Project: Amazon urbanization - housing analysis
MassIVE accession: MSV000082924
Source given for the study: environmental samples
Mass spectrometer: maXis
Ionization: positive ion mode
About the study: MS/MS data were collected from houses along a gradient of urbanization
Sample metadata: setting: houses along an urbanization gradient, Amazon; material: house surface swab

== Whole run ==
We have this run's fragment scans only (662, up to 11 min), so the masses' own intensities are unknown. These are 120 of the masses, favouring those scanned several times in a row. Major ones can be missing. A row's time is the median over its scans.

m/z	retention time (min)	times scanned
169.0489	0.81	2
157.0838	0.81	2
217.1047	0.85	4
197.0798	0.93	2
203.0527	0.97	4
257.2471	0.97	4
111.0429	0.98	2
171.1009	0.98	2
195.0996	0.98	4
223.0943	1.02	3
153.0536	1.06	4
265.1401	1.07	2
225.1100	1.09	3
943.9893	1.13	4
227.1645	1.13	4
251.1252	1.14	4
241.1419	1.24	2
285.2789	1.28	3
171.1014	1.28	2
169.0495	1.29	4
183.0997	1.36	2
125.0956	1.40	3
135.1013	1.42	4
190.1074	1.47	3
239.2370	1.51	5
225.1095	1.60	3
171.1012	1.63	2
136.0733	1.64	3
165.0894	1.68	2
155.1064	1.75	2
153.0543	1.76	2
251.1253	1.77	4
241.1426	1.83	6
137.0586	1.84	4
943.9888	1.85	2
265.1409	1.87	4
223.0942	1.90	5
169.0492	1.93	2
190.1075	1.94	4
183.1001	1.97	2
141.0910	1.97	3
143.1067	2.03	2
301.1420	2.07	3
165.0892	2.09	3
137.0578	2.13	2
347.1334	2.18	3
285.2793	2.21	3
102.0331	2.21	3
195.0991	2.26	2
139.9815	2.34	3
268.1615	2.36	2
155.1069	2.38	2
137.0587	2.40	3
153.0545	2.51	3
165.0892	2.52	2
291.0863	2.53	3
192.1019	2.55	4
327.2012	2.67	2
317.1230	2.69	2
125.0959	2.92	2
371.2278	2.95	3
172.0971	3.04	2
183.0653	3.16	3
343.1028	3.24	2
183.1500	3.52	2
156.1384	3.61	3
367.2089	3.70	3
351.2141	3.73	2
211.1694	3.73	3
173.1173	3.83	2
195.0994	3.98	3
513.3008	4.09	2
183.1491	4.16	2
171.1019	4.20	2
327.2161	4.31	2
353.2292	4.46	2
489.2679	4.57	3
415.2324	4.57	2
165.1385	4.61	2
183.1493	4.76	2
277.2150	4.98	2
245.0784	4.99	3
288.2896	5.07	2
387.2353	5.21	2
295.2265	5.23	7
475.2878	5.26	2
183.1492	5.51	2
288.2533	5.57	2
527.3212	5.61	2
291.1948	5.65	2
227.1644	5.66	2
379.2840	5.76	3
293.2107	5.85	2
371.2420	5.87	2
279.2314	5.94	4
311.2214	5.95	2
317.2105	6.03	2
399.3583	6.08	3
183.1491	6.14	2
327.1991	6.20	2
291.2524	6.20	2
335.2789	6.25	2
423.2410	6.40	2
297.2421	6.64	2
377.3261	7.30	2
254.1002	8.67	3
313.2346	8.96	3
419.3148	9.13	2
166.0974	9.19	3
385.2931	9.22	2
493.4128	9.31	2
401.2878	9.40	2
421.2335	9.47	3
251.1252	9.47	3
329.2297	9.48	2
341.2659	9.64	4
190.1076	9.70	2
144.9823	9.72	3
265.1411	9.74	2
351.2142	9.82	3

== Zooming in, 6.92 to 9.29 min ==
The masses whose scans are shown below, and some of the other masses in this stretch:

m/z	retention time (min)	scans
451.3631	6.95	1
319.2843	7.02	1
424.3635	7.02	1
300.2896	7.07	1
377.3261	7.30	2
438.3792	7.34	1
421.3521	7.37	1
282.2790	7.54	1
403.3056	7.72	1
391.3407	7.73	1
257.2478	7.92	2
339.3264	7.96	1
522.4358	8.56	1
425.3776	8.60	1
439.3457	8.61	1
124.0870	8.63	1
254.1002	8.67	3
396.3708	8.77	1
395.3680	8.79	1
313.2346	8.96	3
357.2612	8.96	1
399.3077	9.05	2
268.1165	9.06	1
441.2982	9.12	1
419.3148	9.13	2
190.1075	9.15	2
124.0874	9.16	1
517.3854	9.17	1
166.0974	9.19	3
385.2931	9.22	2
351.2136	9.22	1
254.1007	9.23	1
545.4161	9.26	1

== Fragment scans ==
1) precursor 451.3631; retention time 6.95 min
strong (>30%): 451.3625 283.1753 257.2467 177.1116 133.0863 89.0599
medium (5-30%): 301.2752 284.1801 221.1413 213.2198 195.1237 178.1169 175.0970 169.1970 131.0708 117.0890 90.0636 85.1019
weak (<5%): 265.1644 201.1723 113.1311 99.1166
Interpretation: C24H51O7+; most likely C24H50O7 as [M+H]+. No structure assigned. Likely class: Organooxygen compounds.
Structure candidates for C24H50O7 [M+H]+, most likely first:
0.46 Hexaethylene glycol monododecyl ether, CCCCCCCCCCCCOCCOCCOCCOCCOCCOCCO
0.54 other
Peak formulas, by exact mass:
85.1019 = C6H13+
99.1166 = C7H15+
131.0708 = C6H11O3+
175.0970 = C8H15O4+
195.1237 = C8H19O5+
213.2198 = C14H29O+
257.2467 = C16H33O2+
265.1644 = C12H25O6+
283.1753 = C12H27O7+
301.2752 = C18H37O3+
451.3625 = C24H51O7+ (precursor)

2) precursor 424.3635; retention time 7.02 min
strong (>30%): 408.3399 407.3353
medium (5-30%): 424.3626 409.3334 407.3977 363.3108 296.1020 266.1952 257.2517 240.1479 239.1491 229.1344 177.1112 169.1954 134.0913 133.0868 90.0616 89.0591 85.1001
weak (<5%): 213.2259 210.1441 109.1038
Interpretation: [M+NH4]+ of C22H46O6; probably Laureth-5, CCCCCCCCCCCCOCCOCCOCCOCCOCCO or a near isomer. Likely class: Organooxygen compounds.
Peak formulas, by exact mass:
85.1001 = C6H13+
169.1954 = C12H25+
239.1491 = C10H23O6+
266.1952 = C12H28NO5+
363.3108 = C20H43O5+ (C2H7NO lost)
407.3353 = C22H47O6+ (NH3 lost)
424.3626 = C22H50NO6+ (precursor)

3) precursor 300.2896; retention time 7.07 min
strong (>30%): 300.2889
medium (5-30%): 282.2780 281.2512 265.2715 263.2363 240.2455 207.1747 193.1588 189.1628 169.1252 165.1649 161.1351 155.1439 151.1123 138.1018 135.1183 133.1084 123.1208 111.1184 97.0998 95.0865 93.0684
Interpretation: Composition C18H38NO2+; not identified further.

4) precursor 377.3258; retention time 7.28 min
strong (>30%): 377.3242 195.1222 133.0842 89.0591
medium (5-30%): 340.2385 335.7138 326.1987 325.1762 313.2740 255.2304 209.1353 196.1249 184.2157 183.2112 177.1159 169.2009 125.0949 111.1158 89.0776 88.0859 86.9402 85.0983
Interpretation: Composition C21H45O5+; not identified further.
Structure candidates for C21H44O5 [M+H]+, most likely first:
0.30 2-[2-[2-(2-tridecoxyethoxy)ethoxy]ethoxy]ethanol, CCCCCCCCCCCCCOCCOCCOCCOCCO
0.07 1-[2-[2-[2-(2-pentoxyethoxy)ethoxy]ethoxy]ethoxy]octane, CCCCCCCCOCCOCCOCCOCCOCCCCC
0.06 1-[2-[2-[2-(2-hexoxyethoxy)ethoxy]ethoxy]ethoxy]heptane, CCCCCCCOCCOCCOCCOCCOCCCCCC
0.06 2-[2-[2-(2-tridecan-5-yloxyethoxy)ethoxy]ethoxy]ethanol, CCCCCCCCC(CCCC)OCCOCCOCCOCCO
0.05 2-[2-[2-(2-tridecan-6-yloxyethoxy)ethoxy]ethoxy]ethanol, CCCCCCCC(CCCCC)OCCOCCOCCOCCO
0.46 other
Peak formulas, by exact mass:
111.1158 = C8H15+
125.0949 = C8H13O+
183.2112 = C13H27+
195.1222 = C8H19O5+
313.2740 = C19H37O3+
377.3242 = C21H45O5+ (precursor)

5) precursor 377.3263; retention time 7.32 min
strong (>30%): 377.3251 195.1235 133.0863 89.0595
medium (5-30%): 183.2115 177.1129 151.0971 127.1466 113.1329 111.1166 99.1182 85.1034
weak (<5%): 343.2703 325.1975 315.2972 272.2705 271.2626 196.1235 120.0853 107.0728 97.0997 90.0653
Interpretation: C21H45O5+; most likely C21H44O5 as [M+H]+. No structure assigned. Likely class: Organooxygen compounds.
Structure candidates for C21H44O5 [M+H]+, most likely first:
0.43 2-[2-[2-(2-tridecoxyethoxy)ethoxy]ethoxy]ethanol, CCCCCCCCCCCCCOCCOCCOCCOCCO
0.05 2-[2-[2-[2-(11-methyldodecoxy)ethoxy]ethoxy]ethoxy]ethanol, CC(C)CCCCCCCCCCOCCOCCOCCOCCO
0.52 other
Peak formulas, by exact mass:
111.1166 = C8H15+
113.1329 = C8H17+
151.0971 = C6H15O4+
183.2115 = C13H27+
195.1235 = C8H19O5+
271.2626 = C17H35O2+
377.3251 = C21H45O5+ (precursor)

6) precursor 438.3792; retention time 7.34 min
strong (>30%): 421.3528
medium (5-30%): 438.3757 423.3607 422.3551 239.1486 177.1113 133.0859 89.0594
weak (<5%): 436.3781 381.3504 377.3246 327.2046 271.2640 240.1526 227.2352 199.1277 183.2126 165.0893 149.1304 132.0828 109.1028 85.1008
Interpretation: C23H52NO6+; most likely C23H48O6 as [M+NH4]+. No structure assigned. Likely class: Organooxygen compounds.
Structure candidates for C23H48O6 [M+NH4]+, most likely first:
0.37 2-[2-[2-[2-(2-tridecoxyethoxy)ethoxy]ethoxy]ethoxy]ethanol, CCCCCCCCCCCCCOCCOCCOCCOCCOCCO
0.03 CCCCCCCCCCC(C)COCCOCCOCCOCCOCCO (in silico)
0.60 other
Peak formulas, by exact mass:
239.1486 = C10H23O6+
421.3528 = C23H49O6+ (NH3 lost)
438.3757 = C23H52NO6+ (precursor)

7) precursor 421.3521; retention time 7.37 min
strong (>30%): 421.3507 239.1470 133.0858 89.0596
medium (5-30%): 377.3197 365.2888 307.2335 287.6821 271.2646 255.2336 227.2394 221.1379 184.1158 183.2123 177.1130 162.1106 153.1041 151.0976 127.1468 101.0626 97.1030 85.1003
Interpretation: Elutes with scan 6, and the two masses fit one molecule, C23H48O6, as [M+NH4]+ there and [M+H]+ here. That would make the ion C23H49O6+.
Structure candidates for C23H48O6 [M+H]+, most likely first:
0.37 2-[2-[2-[2-(2-tridecoxyethoxy)ethoxy]ethoxy]ethoxy]ethanol, CCCCCCCCCCCCCOCCOCCOCCOCCOCCO
0.08 CCCCCCCC(CCCCC)OCCOCCOCCOCCOCCO
0.07 CCCCCCCOCCOCCOCCOCCOCCOCCCCCC
0.05 CCCCCCCCOCCOCCOCCOCCOCCOCCCCC
0.04 CCCCCCCCC(CCCC)OCCOCCOCCOCCOCCO
0.39 other
Peak formulas, by exact mass:
85.1003 = C6H13+
127.1468 = C9H19+
151.0976 = C6H15O4+
239.1470 = C10H23O6+
271.2646 = C17H35O2+
365.2888 = C19H41O6+ (C4H8 lost)
421.3507 = C23H49O6+ (precursor)

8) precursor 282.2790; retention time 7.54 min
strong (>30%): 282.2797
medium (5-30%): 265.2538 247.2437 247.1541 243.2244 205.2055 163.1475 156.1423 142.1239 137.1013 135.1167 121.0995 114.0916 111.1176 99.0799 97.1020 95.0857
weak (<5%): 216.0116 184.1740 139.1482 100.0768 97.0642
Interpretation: A weak lead: FA 18:1 amide, C18H35NO, [M+H]+.

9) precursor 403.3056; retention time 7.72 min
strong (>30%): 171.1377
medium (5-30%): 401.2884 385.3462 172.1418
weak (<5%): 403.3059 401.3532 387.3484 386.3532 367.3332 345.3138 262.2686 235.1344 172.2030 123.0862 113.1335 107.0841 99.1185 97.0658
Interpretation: Tentatively Triethylene glycol bis(2-ethylhexanoate), CCCCC(CC)C(=O)OCCOCCOCCOC(=O)C(CC)CCCC or a related isomer (C22H42O6, [M+H]+).
Structure candidates for C22H42O6 [M+H]+, most likely first:
0.47 Triethylene glycol bis(2-ethylhexanoate), CCCCC(CC)C(=O)OCCOCCOCCOC(=O)C(CC)CCCC
0.05 CCCCC(CC)C(=O)OC(C)OCCOC(C)OC(=O)C(CC)CCCC
0.03 CCCC(CCC)C(=O)OCCOCCOCCOC(=O)C(CCC)CCC (in silico)
0.45 other
Peak formulas, by exact mass:
171.1377 = C10H19O2+
403.3059 = C22H43O6+ (precursor)

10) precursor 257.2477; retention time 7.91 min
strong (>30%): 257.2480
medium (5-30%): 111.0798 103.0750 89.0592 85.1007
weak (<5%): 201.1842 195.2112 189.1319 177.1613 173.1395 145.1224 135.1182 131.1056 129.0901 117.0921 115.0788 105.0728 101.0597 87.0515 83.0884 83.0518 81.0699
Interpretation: Composition C16H33O2+; not identified further.
Structure candidates for C16H32O2 [M+H]+, most likely first:
0.23 Methyl pentadecanoate, CCCCCCCCCCCCCCC(=O)OC
0.04 Tetradecyl acetate, CCCCCCCCCCCCCCOC(C)=O
0.73 other
Peak formulas, by exact mass:
81.0699 = C6H9+
85.1007 = C6H13+
101.0597 = C5H9O2+
103.0750 = C5H11O2+
111.0798 = C7H11O+
117.0921 = C6H13O2+
129.0901 = C7H13O2+
131.1056 = C7H15O2+
145.1224 = C8H17O2+
195.2112 = C14H27+ (C2H6O2 lost)
201.1842 = C12H25O2+ (C4H8 lost)
257.2480 = C16H33O2+ (precursor)

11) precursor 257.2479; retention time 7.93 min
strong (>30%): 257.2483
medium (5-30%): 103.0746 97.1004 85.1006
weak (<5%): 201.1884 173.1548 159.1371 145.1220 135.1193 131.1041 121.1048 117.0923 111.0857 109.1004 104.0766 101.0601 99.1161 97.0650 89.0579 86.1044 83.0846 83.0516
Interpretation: Composition C16H33O2+; not identified further.

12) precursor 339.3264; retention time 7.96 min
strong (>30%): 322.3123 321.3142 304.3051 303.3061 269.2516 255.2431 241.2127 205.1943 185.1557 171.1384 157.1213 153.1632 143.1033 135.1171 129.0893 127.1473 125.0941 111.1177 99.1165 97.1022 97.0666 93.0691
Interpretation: C22H43O2+; most likely C22H42O2 as [M+H]+. No structure assigned.

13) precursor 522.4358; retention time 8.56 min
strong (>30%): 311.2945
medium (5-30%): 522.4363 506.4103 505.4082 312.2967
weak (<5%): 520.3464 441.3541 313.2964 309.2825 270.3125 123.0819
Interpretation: Composition C28H60NO7+; not identified further. Much of the strong signal is not assigned to this ion.

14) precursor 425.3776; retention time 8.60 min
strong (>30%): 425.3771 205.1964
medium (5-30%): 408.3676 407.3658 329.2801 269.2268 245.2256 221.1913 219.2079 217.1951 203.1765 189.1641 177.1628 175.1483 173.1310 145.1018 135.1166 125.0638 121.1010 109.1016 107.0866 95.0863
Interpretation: Composition C30H49O+; not identified further.
Peak formulas, by exact mass:
95.0863 = C7H11+
107.0866 = C8H11+
109.1016 = C8H13+
121.1010 = C9H13+
135.1166 = C10H15+
145.1018 = C11H13+
175.1483 = C13H19+
177.1628 = C13H21+
189.1641 = C14H21+
205.1964 = C15H25+
217.1951 = C16H25+
221.1913 = C15H25O+
245.2256 = C18H29+
269.2268 = C20H29+
407.3658 = C30H47+ (H2O lost)
425.3771 = C30H49O+ (precursor)

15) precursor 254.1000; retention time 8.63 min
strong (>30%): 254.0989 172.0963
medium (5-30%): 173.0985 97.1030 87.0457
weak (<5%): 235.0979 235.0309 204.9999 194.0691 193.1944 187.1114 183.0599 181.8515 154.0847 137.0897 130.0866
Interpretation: C10H17NNaO5+; most likely C10H17NO5 as [M+Na]+. No structure assigned. Likely class: Carboxylic acids and derivatives. A better scan would help confirm this.
Structure candidates for C10H17NO5 [M+Na]+, most likely first:
0.34 2-[acetyl(2-acetyloxyethyl)amino]ethyl acetate, CC(=O)OCCN(CCOC(C)=O)C(C)=O
0.03 (2-acetamido-3-acetyloxybutyl) acetate, CC(=O)NC(COC(C)=O)C(C)OC(C)=O
0.63 other
Peak formulas, by exact mass:
130.0866 = C6H12NO2+
154.0847 = C6H13NNaO2+
172.0963 = C8H14NO3+ (C2H3NaO2 lost)
254.0989 = C10H17NNaO5+ (precursor)

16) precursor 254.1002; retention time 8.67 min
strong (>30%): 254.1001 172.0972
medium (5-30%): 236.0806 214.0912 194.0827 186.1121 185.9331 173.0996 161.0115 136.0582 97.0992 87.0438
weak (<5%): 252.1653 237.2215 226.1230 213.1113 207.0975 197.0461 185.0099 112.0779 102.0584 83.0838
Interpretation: C10H17NNaO5+; most likely C10H17NO5 as [M+Na]+. No structure assigned. Likely class: Carboxylic acids and derivatives.
Structure candidates for C10H17NO5 [M+Na]+, most likely first:
0.42 2-[acetyl(2-acetyloxyethyl)amino]ethyl acetate, CC(=O)OCCN(CCOC(C)=O)C(C)=O
0.04 (2-acetamido-3-acetyloxybutyl) acetate, CC(=O)NC(COC(C)=O)C(C)OC(C)=O
0.03 CC(=O)OCC(COC(C)=O)N(C)C(C)=O (in silico)
0.51 other
Peak formulas, by exact mass:
87.0438 = C4H7O2+
172.0972 = C8H14NO3+ (C2H3NaO2 lost)
186.1121 = C9H16NO3+ (CHNaO2 lost)
254.1001 = C10H17NNaO5+ (precursor)

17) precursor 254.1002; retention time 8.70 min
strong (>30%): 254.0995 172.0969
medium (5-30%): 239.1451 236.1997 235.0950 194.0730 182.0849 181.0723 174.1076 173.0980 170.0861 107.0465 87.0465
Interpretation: C10H17NNaO5+; most likely C10H17NO5 as [M+Na]+. No structure assigned. Likely class: Carboxylic acids and derivatives. A better scan would help confirm this.
Structure candidates for C10H17NO5 [M+Na]+, most likely first:
0.34 2-[acetyl(2-acetyloxyethyl)amino]ethyl acetate, CC(=O)OCCN(CCOC(C)=O)C(C)=O
0.03 (2-acetamido-3-acetyloxybutyl) acetate, CC(=O)NC(COC(C)=O)C(C)OC(C)=O
0.63 other
Peak formulas, by exact mass:
107.0465 = C5H8NaO+
172.0969 = C8H14NO3+ (C2H3NaO2 lost)
254.0995 = C10H17NNaO5+ (precursor)

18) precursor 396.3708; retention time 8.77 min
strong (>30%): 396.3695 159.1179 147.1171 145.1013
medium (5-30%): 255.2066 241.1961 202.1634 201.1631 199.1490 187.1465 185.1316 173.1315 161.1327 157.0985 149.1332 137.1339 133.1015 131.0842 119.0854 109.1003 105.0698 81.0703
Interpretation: Tentative composition C29H47+. What was isolated is the M+1 isotope of that ion.

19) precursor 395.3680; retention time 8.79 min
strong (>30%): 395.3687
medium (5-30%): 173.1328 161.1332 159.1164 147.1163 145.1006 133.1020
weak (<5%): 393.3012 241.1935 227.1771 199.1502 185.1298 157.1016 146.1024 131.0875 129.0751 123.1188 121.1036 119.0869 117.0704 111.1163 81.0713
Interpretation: Tentative composition C29H47+. Likely class: Steroids and steroid derivatives.
Structure candidates, most likely first:
0.19 Ikshusterol, CCC(CCC(C)C1CCC2C3C(O)C=C4CC(O)CCC4(C)C3CCC12C)C(C)C as [M+H-2H2O]+
0.04 Stigmast-4-ene-3,6-diol, CCC(CCC(C)C1CCC2C3CC(O)C4=CC(O)CCC4(C)C3CCC12C)C(C)C as [M+H-2H2O]+
0.04 CCC(CCC(C)C1CCC2C3C=CC4=CC=CCC4(C)C3CCC12C)C(C)C as [M+H]+
0.73 other
Peak formulas, by exact mass:
111.1163 = C8H15+
117.0704 = C9H9+
133.1020 = C10H13+
145.1006 = C11H13+
147.1163 = C11H15+
157.1016 = C12H13+
159.1164 = C12H15+
161.1332 = C12H17+
173.1328 = C13H17+
241.1935 = C18H25+
395.3687 = C29H47+ (precursor)

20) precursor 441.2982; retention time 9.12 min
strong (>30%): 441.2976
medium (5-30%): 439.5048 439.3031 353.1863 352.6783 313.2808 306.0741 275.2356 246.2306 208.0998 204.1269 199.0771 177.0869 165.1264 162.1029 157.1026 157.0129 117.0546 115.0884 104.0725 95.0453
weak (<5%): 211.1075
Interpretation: Tentative composition C26H42NaO4+. This ion alone may not settle the call.

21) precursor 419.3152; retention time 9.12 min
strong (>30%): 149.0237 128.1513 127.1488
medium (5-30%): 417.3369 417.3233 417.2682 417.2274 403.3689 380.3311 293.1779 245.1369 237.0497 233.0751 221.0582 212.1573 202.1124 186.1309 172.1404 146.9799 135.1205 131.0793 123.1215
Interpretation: Tentative composition C26H43O4+.

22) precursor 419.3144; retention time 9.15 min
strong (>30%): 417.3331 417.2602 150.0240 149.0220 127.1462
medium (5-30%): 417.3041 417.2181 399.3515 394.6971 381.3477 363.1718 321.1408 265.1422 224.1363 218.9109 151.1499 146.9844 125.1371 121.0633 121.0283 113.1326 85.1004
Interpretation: Tentative composition C26H43O4+. Much of the strong signal is not assigned to this ion.

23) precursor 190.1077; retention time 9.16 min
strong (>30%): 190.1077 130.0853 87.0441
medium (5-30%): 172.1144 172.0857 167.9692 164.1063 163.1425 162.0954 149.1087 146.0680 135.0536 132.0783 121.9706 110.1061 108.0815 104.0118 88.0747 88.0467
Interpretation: Tentative composition C8H16NO4+.
Peak formulas, by exact mass:
87.0441 = C4H7O2+
88.0747 = C4H10NO+
108.0815 = C7H10N+
130.0853 = C6H12NO2+ (C2H4O2 lost)
190.1077 = C8H16NO4+ (precursor)

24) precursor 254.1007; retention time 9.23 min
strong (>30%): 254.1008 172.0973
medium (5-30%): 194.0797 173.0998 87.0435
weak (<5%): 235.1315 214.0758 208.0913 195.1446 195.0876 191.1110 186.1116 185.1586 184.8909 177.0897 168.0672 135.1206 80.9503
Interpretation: C10H17NNaO5+; most likely C10H17NO5 as [M+Na]+. No structure assigned. Likely class: Carboxylic acids and derivatives.
Structure candidates for C10H17NO5 [M+Na]+, most likely first:
0.42 2-[acetyl(2-acetyloxyethyl)amino]ethyl acetate, CC(=O)OCCN(CCOC(C)=O)C(C)=O
0.04 (2-acetamido-3-acetyloxybutyl) acetate, CC(=O)NC(COC(C)=O)C(C)OC(C)=O
0.03 CC(=O)OCC(COC(C)=O)N(C)C(C)=O (in silico)
0.51 other
Peak formulas, by exact mass:
87.0435 = C4H7O2+
172.0973 = C8H14NO3+ (C2H3NaO2 lost)
194.0797 = C8H13NNaO3+ (C2H4O2 lost)
254.1008 = C10H17NNaO5+ (precursor)

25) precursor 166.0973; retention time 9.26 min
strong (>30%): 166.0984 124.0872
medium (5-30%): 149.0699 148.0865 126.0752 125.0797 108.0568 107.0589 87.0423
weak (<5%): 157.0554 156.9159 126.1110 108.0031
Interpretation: Tentative composition C8H12N3O+.
Structure candidates for C8H11N3O [M+H]+, most likely first:
0.10 N-(2,4-diaminophenyl)acetamide, CC(=O)Nc1ccc(N)cc1N
0.04 CC(=O)Nc1c(N)cccc1N (in silico)
0.86 other
Peak formulas, by exact mass:
124.0872 = C6H10N3+ (C2H2O lost)
148.0865 = C8H10N3+ (H2O lost)
149.0699 = C8H9N2O+ (NH3 lost)
166.0984 = C8H12N3O+ (precursor)

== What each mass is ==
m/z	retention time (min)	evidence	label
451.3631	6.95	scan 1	probably C24H50O7 [M+H]+
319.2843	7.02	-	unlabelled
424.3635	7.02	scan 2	likely Laureth-5 or an isomer, C22H46O6 [M+NH4]+, usually a lab contaminant
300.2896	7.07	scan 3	probably C18H38NO2+
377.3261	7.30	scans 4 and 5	probably C21H44O5 [M+H]+
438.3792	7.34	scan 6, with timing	probably [M+NH4]+ of the molecule that gives 421.3521 (C23H48O6)
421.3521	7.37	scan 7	probably C23H48O6 [M+H]+
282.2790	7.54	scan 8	tentatively FA 18:1 amide, C18H35NO [M+H]+, usually a lab contaminant
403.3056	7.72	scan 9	tentatively Triethylene glycol bis(2-ethylhexanoate) or an isomer, C22H42O6 [M+H]+, usually a lab contaminant
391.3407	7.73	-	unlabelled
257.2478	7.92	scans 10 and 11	C16H33O2+
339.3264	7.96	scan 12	probably C22H42O2 [M+H]+
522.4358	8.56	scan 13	probably C28H60NO7+ (the spectrum may be mixed)
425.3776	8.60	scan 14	C30H49O+
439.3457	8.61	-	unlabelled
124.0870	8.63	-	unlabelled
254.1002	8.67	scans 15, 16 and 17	probably C10H17NO5 [M+Na]+
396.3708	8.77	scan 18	perhaps an isotope peak of C29H47+
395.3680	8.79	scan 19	tentatively C29H47+
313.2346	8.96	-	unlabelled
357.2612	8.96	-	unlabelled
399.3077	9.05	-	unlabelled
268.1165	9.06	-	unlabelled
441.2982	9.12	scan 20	tentatively C26H42NaO4+
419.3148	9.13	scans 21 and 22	tentatively C26H43O4+
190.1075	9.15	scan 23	tentatively C8H16NO4+
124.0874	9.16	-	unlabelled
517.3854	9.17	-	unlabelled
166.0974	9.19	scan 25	tentatively C8H12N3O+
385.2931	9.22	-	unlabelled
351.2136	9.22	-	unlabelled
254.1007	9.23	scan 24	probably C10H17NO5 [M+Na]+
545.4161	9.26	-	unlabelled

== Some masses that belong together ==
- At 7.37 min, 2 masses probably come from one molecule, C23H48O6: 421.3521 [M+H]+ and 438.3792 [M+NH4]+.